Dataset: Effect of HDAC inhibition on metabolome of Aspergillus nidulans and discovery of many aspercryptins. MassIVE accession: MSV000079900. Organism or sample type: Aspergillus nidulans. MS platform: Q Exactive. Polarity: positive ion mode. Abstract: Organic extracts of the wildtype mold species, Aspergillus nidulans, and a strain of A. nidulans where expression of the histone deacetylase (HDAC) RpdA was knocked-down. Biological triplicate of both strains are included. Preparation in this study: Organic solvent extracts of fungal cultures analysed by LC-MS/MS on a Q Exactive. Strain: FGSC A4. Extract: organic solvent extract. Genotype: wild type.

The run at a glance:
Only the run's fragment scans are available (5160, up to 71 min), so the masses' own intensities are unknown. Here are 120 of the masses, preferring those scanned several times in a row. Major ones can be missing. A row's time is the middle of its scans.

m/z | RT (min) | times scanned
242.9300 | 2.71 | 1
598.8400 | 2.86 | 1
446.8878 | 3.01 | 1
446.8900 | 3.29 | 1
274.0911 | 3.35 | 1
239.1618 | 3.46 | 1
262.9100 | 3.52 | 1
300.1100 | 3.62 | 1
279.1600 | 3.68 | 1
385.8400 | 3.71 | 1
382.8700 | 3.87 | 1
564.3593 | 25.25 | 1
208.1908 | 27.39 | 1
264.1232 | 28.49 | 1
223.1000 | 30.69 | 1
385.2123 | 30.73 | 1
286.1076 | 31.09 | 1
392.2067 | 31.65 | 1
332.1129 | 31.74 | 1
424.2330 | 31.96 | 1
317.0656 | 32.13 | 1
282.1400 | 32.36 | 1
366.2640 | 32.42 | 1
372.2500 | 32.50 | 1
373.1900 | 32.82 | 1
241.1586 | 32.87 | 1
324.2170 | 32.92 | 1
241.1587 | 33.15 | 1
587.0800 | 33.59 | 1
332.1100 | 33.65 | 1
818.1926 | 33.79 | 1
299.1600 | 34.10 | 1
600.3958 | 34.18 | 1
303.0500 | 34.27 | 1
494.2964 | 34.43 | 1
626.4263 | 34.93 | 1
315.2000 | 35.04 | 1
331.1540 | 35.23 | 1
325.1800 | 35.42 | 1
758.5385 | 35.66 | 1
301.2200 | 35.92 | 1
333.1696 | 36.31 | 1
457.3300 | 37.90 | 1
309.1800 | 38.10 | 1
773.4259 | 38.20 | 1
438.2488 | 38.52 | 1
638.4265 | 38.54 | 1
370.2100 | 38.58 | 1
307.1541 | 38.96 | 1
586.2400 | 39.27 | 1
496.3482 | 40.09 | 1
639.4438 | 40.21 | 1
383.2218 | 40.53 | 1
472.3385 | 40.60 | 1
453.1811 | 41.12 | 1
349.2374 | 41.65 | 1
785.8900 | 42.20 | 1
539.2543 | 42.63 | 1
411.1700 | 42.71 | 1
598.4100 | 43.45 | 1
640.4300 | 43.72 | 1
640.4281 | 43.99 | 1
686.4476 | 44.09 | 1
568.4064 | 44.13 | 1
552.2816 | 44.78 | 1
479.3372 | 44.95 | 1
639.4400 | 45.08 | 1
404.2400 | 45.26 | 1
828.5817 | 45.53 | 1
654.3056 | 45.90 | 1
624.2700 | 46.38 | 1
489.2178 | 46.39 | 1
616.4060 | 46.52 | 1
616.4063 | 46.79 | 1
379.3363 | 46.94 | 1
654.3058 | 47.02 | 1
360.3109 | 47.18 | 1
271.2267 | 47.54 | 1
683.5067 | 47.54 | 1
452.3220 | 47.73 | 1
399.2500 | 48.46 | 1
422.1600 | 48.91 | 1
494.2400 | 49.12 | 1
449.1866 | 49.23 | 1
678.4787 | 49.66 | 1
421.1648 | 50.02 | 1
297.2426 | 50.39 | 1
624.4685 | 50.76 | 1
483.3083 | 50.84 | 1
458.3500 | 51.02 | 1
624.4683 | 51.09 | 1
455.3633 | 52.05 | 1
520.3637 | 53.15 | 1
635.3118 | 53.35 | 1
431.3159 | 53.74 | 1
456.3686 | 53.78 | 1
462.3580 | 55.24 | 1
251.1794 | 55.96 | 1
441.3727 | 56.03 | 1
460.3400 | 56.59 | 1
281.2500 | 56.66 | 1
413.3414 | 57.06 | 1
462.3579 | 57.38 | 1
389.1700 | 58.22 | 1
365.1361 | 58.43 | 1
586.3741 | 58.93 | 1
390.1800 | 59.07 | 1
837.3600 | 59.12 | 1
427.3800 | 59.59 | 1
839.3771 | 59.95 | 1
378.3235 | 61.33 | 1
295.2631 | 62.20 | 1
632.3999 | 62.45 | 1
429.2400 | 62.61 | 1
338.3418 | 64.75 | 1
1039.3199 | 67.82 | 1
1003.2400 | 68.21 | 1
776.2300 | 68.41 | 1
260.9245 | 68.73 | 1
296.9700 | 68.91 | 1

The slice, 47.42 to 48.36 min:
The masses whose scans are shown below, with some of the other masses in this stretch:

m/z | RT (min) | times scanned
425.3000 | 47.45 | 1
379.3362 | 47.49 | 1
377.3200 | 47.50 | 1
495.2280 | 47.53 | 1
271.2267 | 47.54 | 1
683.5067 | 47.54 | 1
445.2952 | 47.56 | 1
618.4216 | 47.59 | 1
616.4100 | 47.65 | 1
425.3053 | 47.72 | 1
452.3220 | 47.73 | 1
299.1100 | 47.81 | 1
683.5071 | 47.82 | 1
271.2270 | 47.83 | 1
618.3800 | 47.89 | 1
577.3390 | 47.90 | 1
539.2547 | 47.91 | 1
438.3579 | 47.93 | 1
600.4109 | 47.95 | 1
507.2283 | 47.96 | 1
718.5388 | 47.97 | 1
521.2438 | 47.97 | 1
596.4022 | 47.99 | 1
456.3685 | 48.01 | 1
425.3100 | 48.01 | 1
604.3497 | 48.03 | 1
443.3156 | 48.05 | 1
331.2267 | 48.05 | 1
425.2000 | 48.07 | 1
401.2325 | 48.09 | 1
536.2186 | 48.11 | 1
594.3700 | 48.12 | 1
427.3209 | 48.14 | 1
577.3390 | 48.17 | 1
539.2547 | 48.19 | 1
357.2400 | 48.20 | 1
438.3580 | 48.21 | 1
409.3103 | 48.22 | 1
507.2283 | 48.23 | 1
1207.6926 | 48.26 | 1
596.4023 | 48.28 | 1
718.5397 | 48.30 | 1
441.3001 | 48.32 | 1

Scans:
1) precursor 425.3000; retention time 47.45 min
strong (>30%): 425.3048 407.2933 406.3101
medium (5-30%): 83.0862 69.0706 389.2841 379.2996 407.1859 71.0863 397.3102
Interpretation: Small ions: 83.0862 C6H11+, 71.0863 C5H11+, 69.0706 C5H9+.

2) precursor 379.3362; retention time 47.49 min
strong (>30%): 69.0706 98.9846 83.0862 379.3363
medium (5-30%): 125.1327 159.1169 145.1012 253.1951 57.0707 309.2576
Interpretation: The ion is C28H43+. Class: Steroids and steroid derivatives.
Possible structures (probability):
- 26% Ergosterol, CC(C)C(C)C=CC(C)C1CCC2C3=CC=C4CC(O)CCC4(C)C3CCC21C as [M+H-H2O]+
- 8% CC(C)C(C)C=CC(C)C1CCC2C3C(O)C=C4CC(O)CCC4(C)C3CCC12C as [M+H-2H2O]+
- 4% CC1=C(C=CC2=CCCC3(C)C2CCC3C(C)C=CC(C)C(C)C)CC(O)CC1 as [M+H-H2O]+
- 3% ergosta-7,22-diene-3beta,6beta-diol, CC(C)C(C)C=CC(C)C1CCC2C3=CC(O)C4CC(O)CCC4(C)C3CCC21C as [M+H-2H2O]+
- 59% other
Annotated peaks:
- 379.3363 C28H43+ (precursor)
- 309.2576 C23H33+ (loss of C5H10)
- 253.1951 C19H25+
- 159.1169 C12H15+
- 145.1012 C11H13+
- 125.1327 C9H17+
- 83.0862 C6H11+
- 69.0706 C5H9+
- 57.0707 C4H9+

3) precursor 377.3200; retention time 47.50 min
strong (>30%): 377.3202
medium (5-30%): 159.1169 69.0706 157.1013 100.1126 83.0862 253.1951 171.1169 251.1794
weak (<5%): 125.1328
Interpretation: The ion is C28H41+.
Possible structures for C28H44O2 [M+H-2H2O]+ (probability):
- 6% CC1=C(C=CC2=CCCC3(C)C2CCC3C(C)C=CC(C)C(C)C)CC(O)CC1O
- 5% CC(C)C(C)C=CC(C)C1CCC2C3=C(CCC21C)C1(C)CCC(O)CC1(O)C=C3 (in silico)
- 89% other
Annotated peaks:
- 377.3202 C28H41+ (precursor)
- 253.1951 C19H25+
- 251.1794 C19H23+
- 171.1169 C13H15+
- 159.1169 C12H15+
- 157.1013 C12H13+
- 125.1328 C9H17+
- 83.0862 C6H11+
- 69.0706 C5H9+

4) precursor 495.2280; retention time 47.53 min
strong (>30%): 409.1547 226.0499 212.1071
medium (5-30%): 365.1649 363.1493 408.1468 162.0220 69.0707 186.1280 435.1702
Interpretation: Candidate ion formulas, none certain: C31H31N2O4+, score 0.80. If right, neutral C31H30N2O4, [M+H]+. If C31H31N2O4+: fragment formulas: 435.1702 C28H23N2O3+, 409.1547 C26H21N2O3+, 365.1649 C25H21N2O+, 363.1493 C25H19N2O+, 226.0499 C13H8NO3+, 212.1071 C14H14NO+, 186.1280 C13H16N+, 69.0707 C5H9+.

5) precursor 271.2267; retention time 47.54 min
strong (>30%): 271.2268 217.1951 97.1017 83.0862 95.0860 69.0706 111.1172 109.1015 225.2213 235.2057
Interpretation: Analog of 12-Hydroxy lauric acid (O=C(O)CCCCCCCCCCCO); mass difference +54.0470, +C4H6. So [M+H]+ of C16H30O3. The formula is firmer than the structure.
Annotated peaks:
- 271.2268 C16H31O3+ (precursor)
- 235.2057 C16H27O+ (loss of 2 H2O)
- 217.1951 C16H25+ (loss of 3 H2O)
- 111.1172 C8H15+
- 109.1015 C8H13+
- 97.1017 C7H13+
- 95.0860 C7H11+
- 83.0862 C6H11+
- 69.0706 C5H9+

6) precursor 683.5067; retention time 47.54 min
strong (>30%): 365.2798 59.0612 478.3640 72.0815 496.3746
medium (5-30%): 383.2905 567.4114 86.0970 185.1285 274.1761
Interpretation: Best ion formula, uncertain: C34H71N2O11+. This ion alone may not settle the call.
Annotated peaks:
- 567.4114 C29H59O10+
- 365.2798 C21H37N2O3+
- 185.1285 C9H17N2O2+
- 86.0970 C5H12N+
- 72.0815 C4H10N+
- 59.0612 C2H7N2+

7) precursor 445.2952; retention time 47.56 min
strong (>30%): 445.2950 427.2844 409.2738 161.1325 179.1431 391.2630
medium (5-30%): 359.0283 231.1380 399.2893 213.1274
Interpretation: The ion is C27H41O5+.
Annotated peaks:
- 445.2950 C27H41O5+ (precursor)
- 427.2844 C27H39O4+ (loss of H2O)
- 409.2738 C27H37O3+ (loss of 2 H2O)
- 399.2893 C26H39O3+ (loss of CH2O2)
- 391.2630 C27H35O2+ (loss of 3 H2O)
- 231.1380 C15H19O2+
- 213.1274 C15H17O+
- 179.1431 C12H19O+
- 161.1325 C12H17+

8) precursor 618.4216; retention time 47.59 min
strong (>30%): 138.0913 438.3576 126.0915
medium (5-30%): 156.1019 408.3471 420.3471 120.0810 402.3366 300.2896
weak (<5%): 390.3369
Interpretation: Probably HexCer 26:2;O4, C32H59NO10, as [M+H]+.
Annotated peaks:
- 438.3576 C26H48NO4+
- 420.3471 C26H46NO3+
- 408.3471 C25H46NO3+
- 300.2896 C18H38NO2+
- 156.1019 C8H14NO2+
- 138.0913 C8H12NO+
- 126.0915 C7H12NO+
- 120.0810 C8H10N+

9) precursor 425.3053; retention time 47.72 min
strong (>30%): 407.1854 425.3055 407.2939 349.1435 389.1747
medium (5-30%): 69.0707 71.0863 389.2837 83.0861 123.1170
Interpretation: The ion is C28H41O3+.

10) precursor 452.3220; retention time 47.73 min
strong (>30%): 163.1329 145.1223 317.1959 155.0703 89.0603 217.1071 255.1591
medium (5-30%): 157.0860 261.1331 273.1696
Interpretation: Likely Bis[2-(2-butoxyethoxy)ethyl] hexandioate, CCCCOCCOCCOC(=O)CCCCC(=O)OCCOCCOCCCC (C22H42O8, [M+NH4]+).
Possible structures for C22H42O8 [M+NH4]+ (probability):
- 71% Bis[2-(2-butoxyethoxy)ethyl] hexandioate, CCCCOCCOCCOC(=O)CCCCC(=O)OCCOCCOCCCC
- 7% bis[2-[2-(2-methylpropoxy)ethoxy]ethyl] hexanedioate, CC(C)COCCOCCOC(=O)CCCCC(=O)OCCOCCOCC(C)C
- 3% bis[2-(2-butoxyethoxy)ethyl] 3-methylpentanedioate, CCCCOCCOCCOC(=O)CC(C)CC(=O)OCCOCCOCCCC
- 19% other
Annotated peaks:
- 217.1071 C10H17O5+
- 163.1329 C8H19O3+
- 157.0860 C8H13O3+
- 155.0703 C8H11O3+
- 145.1223 C8H17O2+
- 89.0603 C4H9O2+

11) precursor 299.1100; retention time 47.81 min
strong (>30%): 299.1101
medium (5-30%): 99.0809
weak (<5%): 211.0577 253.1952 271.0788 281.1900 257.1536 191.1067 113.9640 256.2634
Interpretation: Best ion formula, uncertain: C12H20NaO7+. The call may need more than this one scan.
Possible structures for C12H20O7 [M+Na]+ (probability):
- 31% Triethyl citrate, CCOC(=O)CC(O)(CC(=O)OCC)C(=O)OCC
- 69% other
Annotated peaks:
- 299.1101 C12H20NaO7+ (precursor)
- 271.0788 C10H16NaO7+ (loss of C2H4)
- 211.0577 C8H12NaO5+ (loss of C4H8O2)
- 99.0809 C6H11O+

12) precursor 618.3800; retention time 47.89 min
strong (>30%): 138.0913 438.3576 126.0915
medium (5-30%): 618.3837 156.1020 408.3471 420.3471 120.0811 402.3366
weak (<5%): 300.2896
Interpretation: Candidate ion formulas, none certain: C38H52NO6+, score 0.56. If C38H52NO6+: fragments: 420.3471 C26H46NO3+, 402.3366 C26H44NO2+, 300.2896 C18H38NO2+, 156.1020 C8H14NO2+, 138.0913 C8H12NO+, 126.0915 C7H12NO+, 120.0811 C8H10N+.

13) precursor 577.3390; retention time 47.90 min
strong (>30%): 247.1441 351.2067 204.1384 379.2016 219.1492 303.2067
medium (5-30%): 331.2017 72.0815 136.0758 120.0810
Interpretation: Ion C33H45N4O5+, likely [M+H]+ of C33H44N4O5; structure open. Class: Carboxylic acids and derivatives.
Possible structures for C33H44N4O5 [M+H]+ (probability):
- 10% CC(C)=CCOc1ccc(CC2NC(=O)C(C(C)C)NC(=O)C(C(C)C)NC(=O)C(Cc3ccccc3)NC2=O)cc1 (in silico)
- 4% CC(C)=CCOc1ccc(CC2NC(=O)C(Cc3ccccc3)NC(=O)C(C(C)C)NC(=O)C(C(C)C)NC2=O)cc1 (in silico)
- 86% other
Annotated peaks:
- 379.2016 C23H27N2O3+
- 351.2067 C22H27N2O2+
- 331.2017 C19H27N2O3+
- 303.2067 C18H27N2O2+
- 247.1441 C14H19N2O2+
- 219.1492 C13H19N2O+
- 204.1384 C13H18NO+
- 136.0758 C8H10NO+
- 120.0810 C8H10N+
- 72.0815 C4H10N+

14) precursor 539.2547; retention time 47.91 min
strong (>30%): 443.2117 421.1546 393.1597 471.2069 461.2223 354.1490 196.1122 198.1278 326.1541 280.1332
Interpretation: Candidate ion formulas, none certain: C33H35N2O5+, score 0.66. If right, neutral C33H34N2O5, [M+H]+. If C33H35N2O5+: fragment formulas: 471.2069 C32H27N2O2+, 461.2223 C31H29N2O2+, 443.2117 C31H27N2O+, 421.1546 C27H21N2O3+, 393.1597 C26H21N2O2+, 354.1490 C24H20NO2+, 326.1541 C23H20NO+, 280.1332 C18H18NO2+, 198.1278 C14H16N+, 196.1122 C14H14N+.

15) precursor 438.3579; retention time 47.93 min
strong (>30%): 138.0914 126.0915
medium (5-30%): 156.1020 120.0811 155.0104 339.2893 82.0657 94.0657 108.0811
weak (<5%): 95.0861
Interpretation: The ion is C26H48NO4+.
Annotated peaks:
- 339.2893 C21H39O3+ (loss of C5H9NO)
- 156.1020 C8H14NO2+
- 138.0914 C8H12NO+
- 126.0915 C7H12NO+
- 120.0811 C8H10N+
- 108.0811 C7H10N+
- 95.0861 C7H11+
- 94.0657 C6H8N+
- 82.0657 C5H8N+

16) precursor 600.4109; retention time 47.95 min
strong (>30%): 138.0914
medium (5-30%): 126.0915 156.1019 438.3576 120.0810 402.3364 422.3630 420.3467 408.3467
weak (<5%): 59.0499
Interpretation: Best ion formula, uncertain: C32H58NO9+.
Annotated peaks:
- 438.3576 C26H48NO4+
- 422.3630 C26H48NO3+
- 408.3467 C25H46NO3+
- 402.3364 C26H44NO2+
- 156.1019 C8H14NO2+
- 138.0914 C8H12NO+
- 126.0915 C7H12NO+
- 120.0810 C8H10N+
- 59.0499 C3H7O+

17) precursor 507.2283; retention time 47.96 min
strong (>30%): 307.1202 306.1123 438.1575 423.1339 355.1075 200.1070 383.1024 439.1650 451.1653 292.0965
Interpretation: Ion C32H31N2O4+, likely [M+H]+ of C32H30N2O4; structure open.
Possible structures for C32H30N2O4 [M+H]+ (probability):
- 16% Asterriquinone CT5, CC(C)=CCc1[nH]c2ccccc2c1C1=C(O)C(=O)C(c2c(CC=C(C)C)[nH]c3ccccc23)=C(O)C1=O
- 7% CC(C)=CCc1ccc2c(C3=C(O)C(=O)C(c4c(CC=C(C)C)[nH]c5ccccc45)=C(O)C3=O)c[nH]c2c1
- 4% Demethylasterriquinone B1, C=CC(C)(C)c1[nH]c2ccccc2c1C1=C(O)C(=O)C(c2c[nH]c3c(CC=C(C)C)cccc23)=C(O)C1=O
- 73% other
Annotated peaks:
- 451.1653 C28H23N2O4+ (loss of C4H8)
- 439.1650 C27H23N2O4+ (loss of C5H8)
- 438.1575 C27H22N2O4+•
- 423.1339 C26H19N2O4+ (loss of C6H12)
- 383.1024 C23H15N2O4+
- 355.1075 C22H15N2O3+
- 307.1202 C19H17NO3+•
- 306.1123 C19H16NO3+
- 292.0965 C18H14NO3+
- 200.1070 C13H14NO+

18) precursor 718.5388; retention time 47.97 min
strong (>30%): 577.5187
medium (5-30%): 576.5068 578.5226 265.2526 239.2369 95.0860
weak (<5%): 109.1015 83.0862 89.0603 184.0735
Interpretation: Level 3: PE 34:1 | C39H76NO8P | [M+H]+. Only the total of carbons and double bonds is known.
Annotated peaks:
- 577.5187 C37H69O4+
- 265.2526 C18H33O+
- 239.2369 C16H31O+
- 109.1015 C8H13+
- 95.0860 C7H11+
- 83.0862 C6H11+

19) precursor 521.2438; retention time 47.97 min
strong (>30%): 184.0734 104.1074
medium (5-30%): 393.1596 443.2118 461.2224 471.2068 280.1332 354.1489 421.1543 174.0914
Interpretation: Neutral losses: C2H4O2 to 461.2224. Small ions: 104.1074 C5H14NO+. Often a marker: 104.1074 (choline); isomers are possible.

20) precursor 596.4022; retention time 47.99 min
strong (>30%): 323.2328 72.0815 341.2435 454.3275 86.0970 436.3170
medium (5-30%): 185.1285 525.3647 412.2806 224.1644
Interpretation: Ion C30H54N5O7+, likely [M+H]+ of C30H53N5O7; structure open. Class: Peptidomimetics.
Annotated peaks:
- 525.3647 C27H49N4O6+ (loss of C3H5NO)
- 454.3275 C24H44N3O5+
- 436.3170 C24H42N3O4+
- 412.2806 C21H38N3O5+
- 341.2435 C18H33N2O4+
- 224.1644 C13H22NO2+
- 185.1285 C9H17N2O2+
- 86.0970 C5H12N+
- 72.0815 C4H10N+

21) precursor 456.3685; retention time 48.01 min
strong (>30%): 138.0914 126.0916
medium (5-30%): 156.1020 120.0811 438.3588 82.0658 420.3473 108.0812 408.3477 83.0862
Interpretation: A weak lead: Cer 26:2;O4, C26H49NO5, [M+H]+.
Annotated peaks:
- 438.3588 C26H48NO4+ (loss of H2O)
- 420.3473 C26H46NO3+ (loss of 2 H2O)
- 408.3477 C25H46NO3+ (loss of CH4O2)
- 156.1020 C8H14NO2+
- 138.0914 C8H12NO+
- 126.0916 C7H12NO+
- 120.0811 C8H10N+
- 108.0812 C7H10N+
- 83.0862 C6H11+
- 82.0658 C5H8N+

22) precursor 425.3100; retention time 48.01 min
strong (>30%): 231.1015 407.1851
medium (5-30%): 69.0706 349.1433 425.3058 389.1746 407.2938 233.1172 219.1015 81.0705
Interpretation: Small ions: 81.0705 C6H9+, 69.0706 C5H9+.

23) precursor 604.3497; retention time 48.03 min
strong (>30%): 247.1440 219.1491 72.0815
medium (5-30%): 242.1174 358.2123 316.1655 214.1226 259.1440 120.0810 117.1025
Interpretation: Tentatively Nidulanin A, C=CC(C)(C)Nc1ccccc1C(=O)CC1NC(=O)C(C(C)C)NC(=O)C(C(C)C)NC(=O)C(Cc2ccccc2)NC1=O or a related isomer (C34H45N5O5, [M+H]+). Class: Carboxylic acids and derivatives.
Annotated peaks:
- 358.2123 C20H28N3O3+
- 316.1655 C17H22N3O3+
- 259.1440 C15H19N2O2+
- 247.1440 C14H19N2O2+
- 242.1174 C15H16NO2+
- 219.1491 C13H19N2O+
- 214.1226 C14H16NO+
- 120.0810 C8H10N+
- 117.1025 C5H13N2O+
- 72.0815 C4H10N+

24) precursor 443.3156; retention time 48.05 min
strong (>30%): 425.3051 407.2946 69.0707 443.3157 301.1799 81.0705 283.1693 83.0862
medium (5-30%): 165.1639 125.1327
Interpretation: The ion is C28H43O4+.
Annotated peaks:
- 443.3157 C28H43O4+ (precursor)
- 425.3051 C28H41O3+ (loss of H2O)
- 407.2946 C28H39O2+ (loss of 2 H2O)
- 301.1799 C19H25O3+
- 283.1693 C19H23O2+
- 165.1639 C12H21+
- 125.1327 C9H17+
- 83.0862 C6H11+
- 81.0705 C6H9+
- 69.0707 C5H9+

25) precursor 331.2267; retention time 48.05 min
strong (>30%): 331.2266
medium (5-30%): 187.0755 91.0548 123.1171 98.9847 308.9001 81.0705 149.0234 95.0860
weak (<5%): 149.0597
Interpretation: The ion is C21H31O3+.
Annotated peaks:
- 331.2266 C21H31O3+ (precursor)
- 187.0755 C12H11O2+
- 149.0597 C9H9O2+
- 149.0234 C8H5O3+
- 123.1171 C9H15+
- 95.0860 C7H11+
- 91.0548 C7H7+
- 81.0705 C6H9+

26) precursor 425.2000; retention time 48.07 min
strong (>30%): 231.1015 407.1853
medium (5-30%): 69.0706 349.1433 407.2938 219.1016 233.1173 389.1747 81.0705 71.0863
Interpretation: Small ions: 81.0705 C6H9+, 71.0863 C5H11+, 69.0706 C5H9+.

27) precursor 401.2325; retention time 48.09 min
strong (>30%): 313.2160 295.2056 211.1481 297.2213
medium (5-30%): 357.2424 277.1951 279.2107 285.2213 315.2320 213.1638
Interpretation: The ion is C24H33O5+. Class: Steroids and steroid derivatives.
Annotated peaks:
- 357.2424 C23H33O3+ (loss of CO2)
- 315.2320 C21H31O2+ (loss of C3H2O3)
- 313.2160 C21H29O2+ (loss of C3H4O3)
- 297.2213 C21H29O+
- 295.2056 C21H27O+
- 285.2213 C20H29O+
- 279.2107 C21H27+
- 277.1951 C21H25+
- 213.1638 C16H21+
- 211.1481 C16H19+

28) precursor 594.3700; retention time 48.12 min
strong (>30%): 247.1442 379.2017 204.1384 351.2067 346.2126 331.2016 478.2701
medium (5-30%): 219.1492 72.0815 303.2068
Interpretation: Small ions: 72.0815 C4H10N+.

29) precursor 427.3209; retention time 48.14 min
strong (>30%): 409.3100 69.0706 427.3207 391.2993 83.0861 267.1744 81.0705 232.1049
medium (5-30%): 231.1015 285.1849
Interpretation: The ion is C28H43O3+.
Annotated peaks:
- 427.3207 C28H43O3+ (precursor)
- 409.3100 C28H41O2+ (loss of H2O)
- 391.2993 C28H39O+ (loss of 2 H2O)
- 285.1849 C19H25O2+
- 267.1744 C19H23O+
- 231.1015 C14H15O3+
- 83.0861 C6H11+
- 81.0705 C6H9+
- 69.0706 C5H9+

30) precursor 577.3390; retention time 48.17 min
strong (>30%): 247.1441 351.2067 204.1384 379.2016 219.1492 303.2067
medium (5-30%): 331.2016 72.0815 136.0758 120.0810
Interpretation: Ion C33H45N4O5+, likely [M+H]+ of C33H44N4O5; structure open. Class: Carboxylic acids and derivatives.
Possible structures for C33H44N4O5 [M+H]+ (probability):
- 10% CC(C)=CCOc1ccc(CC2NC(=O)C(C(C)C)NC(=O)C(C(C)C)NC(=O)C(Cc3ccccc3)NC2=O)cc1 (in silico)
- 4% CC(C)=CCOc1ccc(CC2NC(=O)C(Cc3ccccc3)NC(=O)C(C(C)C)NC(=O)C(C(C)C)NC2=O)cc1 (in silico)
- 86% other
Annotated peaks:
- 379.2016 C23H27N2O3+
- 351.2067 C22H27N2O2+
- 331.2016 C19H27N2O3+
- 303.2067 C18H27N2O2+
- 247.1441 C14H19N2O2+
- 219.1492 C13H19N2O+
- 204.1384 C13H18NO+
- 136.0758 C8H10NO+
- 120.0810 C8H10N+
- 72.0815 C4H10N+

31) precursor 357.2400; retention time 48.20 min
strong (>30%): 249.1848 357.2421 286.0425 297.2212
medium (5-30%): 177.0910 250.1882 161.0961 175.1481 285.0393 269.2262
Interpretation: Best ion formula, uncertain: C21H34NaO3+.
Annotated peaks:
- 357.2421 C21H34NaO3+ (precursor)
- 297.2212 C21H29O+
- 269.2262 C20H29+
- 249.1848 C16H25O2+
- 177.0910 C11H13O2+
- 175.1481 C13H19+
- 161.0961 C11H13O+

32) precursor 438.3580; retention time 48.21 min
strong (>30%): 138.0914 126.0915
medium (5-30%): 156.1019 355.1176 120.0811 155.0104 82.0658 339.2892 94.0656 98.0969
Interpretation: The ion is C26H48NO4+.
Annotated peaks:
- 339.2892 C21H39O3+ (loss of C5H9NO)
- 156.1019 C8H14NO2+
- 138.0914 C8H12NO+
- 126.0915 C7H12NO+
- 120.0811 C8H10N+
- 98.0969 C6H12N+
- 94.0656 C6H8N+
- 82.0658 C5H8N+

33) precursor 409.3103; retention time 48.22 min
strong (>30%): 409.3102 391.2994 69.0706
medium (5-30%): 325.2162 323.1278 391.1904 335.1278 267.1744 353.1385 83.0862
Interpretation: The ion is C28H41O2+.
Annotated peaks:
- 409.3102 C28H41O2+ (precursor)
- 391.2994 C28H39O+ (loss of H2O)
- 325.2162 C22H29O2+ (loss of C6H12)
- 267.1744 C19H23O+
- 83.0862 C6H11+
- 69.0706 C5H9+

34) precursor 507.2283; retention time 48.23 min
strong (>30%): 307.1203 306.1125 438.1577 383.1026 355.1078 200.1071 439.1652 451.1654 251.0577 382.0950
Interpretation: Ion C32H31N2O4+, likely [M+H]+ of C32H30N2O4; structure open.
Possible structures for C32H30N2O4 [M+H]+ (probability):
- 16% Asterriquinone CT5, CC(C)=CCc1[nH]c2ccccc2c1C1=C(O)C(=O)C(c2c(CC=C(C)C)[nH]c3ccccc23)=C(O)C1=O
- 7% CC(C)=CCc1ccc2c(C3=C(O)C(=O)C(c4c(CC=C(C)C)[nH]c5ccccc45)=C(O)C3=O)c[nH]c2c1
- 4% Demethylasterriquinone B1, C=CC(C)(C)c1[nH]c2ccccc2c1C1=C(O)C(=O)C(c2c[nH]c3c(CC=C(C)C)cccc23)=C(O)C1=O
- 73% other
Annotated peaks:
- 451.1654 C28H23N2O4+ (loss of C4H8)
- 439.1652 C27H23N2O4+ (loss of C5H8)
- 438.1577 C27H22N2O4+•
- 383.1026 C23H15N2O4+
- 382.0950 C23H14N2O4+•
- 355.1078 C22H15N2O3+
- 307.1203 C19H17NO3+•
- 306.1125 C19H16NO3+
- 251.0577 C15H9NO3+•
- 200.1071 C13H14NO+

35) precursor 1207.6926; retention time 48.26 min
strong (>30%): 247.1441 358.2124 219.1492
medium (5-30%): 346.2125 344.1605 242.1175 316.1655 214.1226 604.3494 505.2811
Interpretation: Tentatively Nidulanin A, C=CC(C)(C)Nc1ccccc1C(=O)CC1NC(=O)C(C(C)C)NC(=O)C(C(C)C)NC(=O)C(Cc2ccccc2)NC1=O or a related isomer (C34H45N5O5, [2M+H]+). This ion alone may not settle the call.
Annotated peaks:
- 316.1655 C17H22N3O3+
- 247.1441 C14H19N2O2+
- 242.1175 C15H16NO2+
- 219.1492 C13H19N2O+
- 214.1226 C14H16NO+

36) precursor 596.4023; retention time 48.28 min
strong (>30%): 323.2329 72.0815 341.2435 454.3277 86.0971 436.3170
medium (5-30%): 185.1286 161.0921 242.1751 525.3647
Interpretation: Ion C30H54N5O7+, likely [M+H]+ of C30H53N5O7; structure open. Class: Peptidomimetics.
Annotated peaks:
- 525.3647 C27H49N4O6+ (loss of C3H5NO)
- 454.3277 C24H44N3O5+
- 436.3170 C24H42N3O4+
- 341.2435 C18H33N2O4+
- 323.2329 C18H31N2O3+
- 242.1751 C13H24NO3+
- 185.1286 C9H17N2O2+
- 161.0921 C6H13N2O3+
- 86.0971 C5H12N+
- 72.0815 C4H10N+

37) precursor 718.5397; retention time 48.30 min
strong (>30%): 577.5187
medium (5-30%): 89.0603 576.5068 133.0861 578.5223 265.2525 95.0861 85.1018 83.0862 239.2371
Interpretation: PE 34:1, C39H76NO8P, [M+H]+; phosphatidylethanolamine by its class-specific fragments.
Annotated peaks:
- 577.5187 C37H69O4+
- 265.2525 C18H33O+
- 239.2371 C16H31O+
- 95.0861 C7H11+
- 85.1018 C6H13+
- 83.0862 C6H11+

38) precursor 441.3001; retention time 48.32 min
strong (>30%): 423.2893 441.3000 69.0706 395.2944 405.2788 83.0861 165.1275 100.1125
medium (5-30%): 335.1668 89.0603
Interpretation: Neutral losses: 2 H2O to 405.2788, CH2O2 to 395.2944. Small ions: 100.1125 C6H14N+, 89.0603 C4H9O2+, 83.0861 C6H11+, 69.0706 C5H9+. Often a marker: 89.0603 (polyethylene glycol unit); isomers are possible.

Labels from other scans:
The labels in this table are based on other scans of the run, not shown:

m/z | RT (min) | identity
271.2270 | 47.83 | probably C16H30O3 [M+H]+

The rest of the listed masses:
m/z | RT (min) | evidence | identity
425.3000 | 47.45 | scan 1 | not assigned
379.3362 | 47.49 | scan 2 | C28H43+
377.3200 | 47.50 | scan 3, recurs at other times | C28H41+ (perhaps background, or a peak's tail)
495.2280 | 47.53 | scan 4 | not assigned
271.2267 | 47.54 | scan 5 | probably C16H30O3 [M+H]+
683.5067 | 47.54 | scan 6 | tentatively C34H71N2O11+
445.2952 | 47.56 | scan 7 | C27H41O5+
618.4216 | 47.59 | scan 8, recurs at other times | likely HexCer 26:2;O4, C32H59NO10 [M+H]+ (perhaps background, or a peak's tail)
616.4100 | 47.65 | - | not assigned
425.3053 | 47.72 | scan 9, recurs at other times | probably C28H41O3+ (perhaps background, or a peak's tail)
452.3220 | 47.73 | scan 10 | likely Bis[2-(2-butoxyethoxy)ethyl] hexandioate, C22H42O8 [M+NH4]+, usually a lab contaminant
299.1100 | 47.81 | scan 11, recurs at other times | tentatively C12H20NaO7+ (perhaps background, or a peak's tail)
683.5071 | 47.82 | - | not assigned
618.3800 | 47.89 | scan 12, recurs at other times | not assigned (perhaps background, or a peak's tail)
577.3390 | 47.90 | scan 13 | probably C33H44N4O5 [M+H]+
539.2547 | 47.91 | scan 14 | not assigned
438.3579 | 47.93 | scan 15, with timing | probably [M+H-H2O]+ of the molecule that gives 456.3685 (tentatively Cer 26:2;O4)
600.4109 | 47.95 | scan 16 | tentatively C32H58NO9+
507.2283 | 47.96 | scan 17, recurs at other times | probably C32H30N2O4 [M+H]+ (perhaps background, or a peak's tail)
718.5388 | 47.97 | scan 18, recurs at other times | PE 34:1, C39H76NO8P [M+H]+ (perhaps background, or a peak's tail)
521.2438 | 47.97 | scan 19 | not assigned
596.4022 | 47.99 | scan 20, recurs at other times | probably C30H53N5O7 [M+H]+ (perhaps background, or a peak's tail)
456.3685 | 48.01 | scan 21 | tentatively Cer 26:2;O4, C26H49NO5 [M+H]+
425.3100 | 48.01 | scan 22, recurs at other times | not assigned (perhaps background, or a peak's tail)
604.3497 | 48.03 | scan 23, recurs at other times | tentatively Nidulanin A or an isomer, C34H45N5O5 [M+H]+ (perhaps background, or a peak's tail)
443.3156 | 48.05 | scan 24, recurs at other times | C28H43O4+ (perhaps background, or a peak's tail)
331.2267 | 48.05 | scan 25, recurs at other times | C21H31O3+ (perhaps background, or a peak's tail)
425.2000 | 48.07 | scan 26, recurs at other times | not assigned (perhaps background, or a peak's tail)
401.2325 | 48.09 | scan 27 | C24H33O5+
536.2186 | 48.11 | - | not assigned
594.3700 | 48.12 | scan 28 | not assigned
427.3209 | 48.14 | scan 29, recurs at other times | C28H43O3+ (perhaps background, or a peak's tail)
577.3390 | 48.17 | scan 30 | probably C33H44N4O5 [M+H]+
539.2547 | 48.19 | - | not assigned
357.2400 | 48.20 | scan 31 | tentatively C21H34NaO3+
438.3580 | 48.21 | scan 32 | C26H48NO4+
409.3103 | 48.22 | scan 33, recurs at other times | C28H41O2+ (perhaps background, or a peak's tail)
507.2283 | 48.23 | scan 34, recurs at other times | probably C32H30N2O4 [M+H]+ (perhaps background, or a peak's tail)
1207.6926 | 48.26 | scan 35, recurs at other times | tentatively Nidulanin A or an isomer, C34H45N5O5 [2M+H]+ (perhaps background, or a peak's tail)
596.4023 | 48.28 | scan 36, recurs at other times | probably C30H53N5O7 [M+H]+ (perhaps background, or a peak's tail)
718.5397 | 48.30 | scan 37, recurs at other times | PE 34:1, C39H76NO8P [M+H]+ (perhaps background, or a peak's tail)
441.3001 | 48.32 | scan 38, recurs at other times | not assigned (perhaps background, or a peak's tail)

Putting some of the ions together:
- At 48.01 min, 2 masses probably come from one molecule, tentatively Cer 26:2;O4 (C26H49NO5): 456.3685 [M+H]+ and 438.3579 [M+H-H2O]+.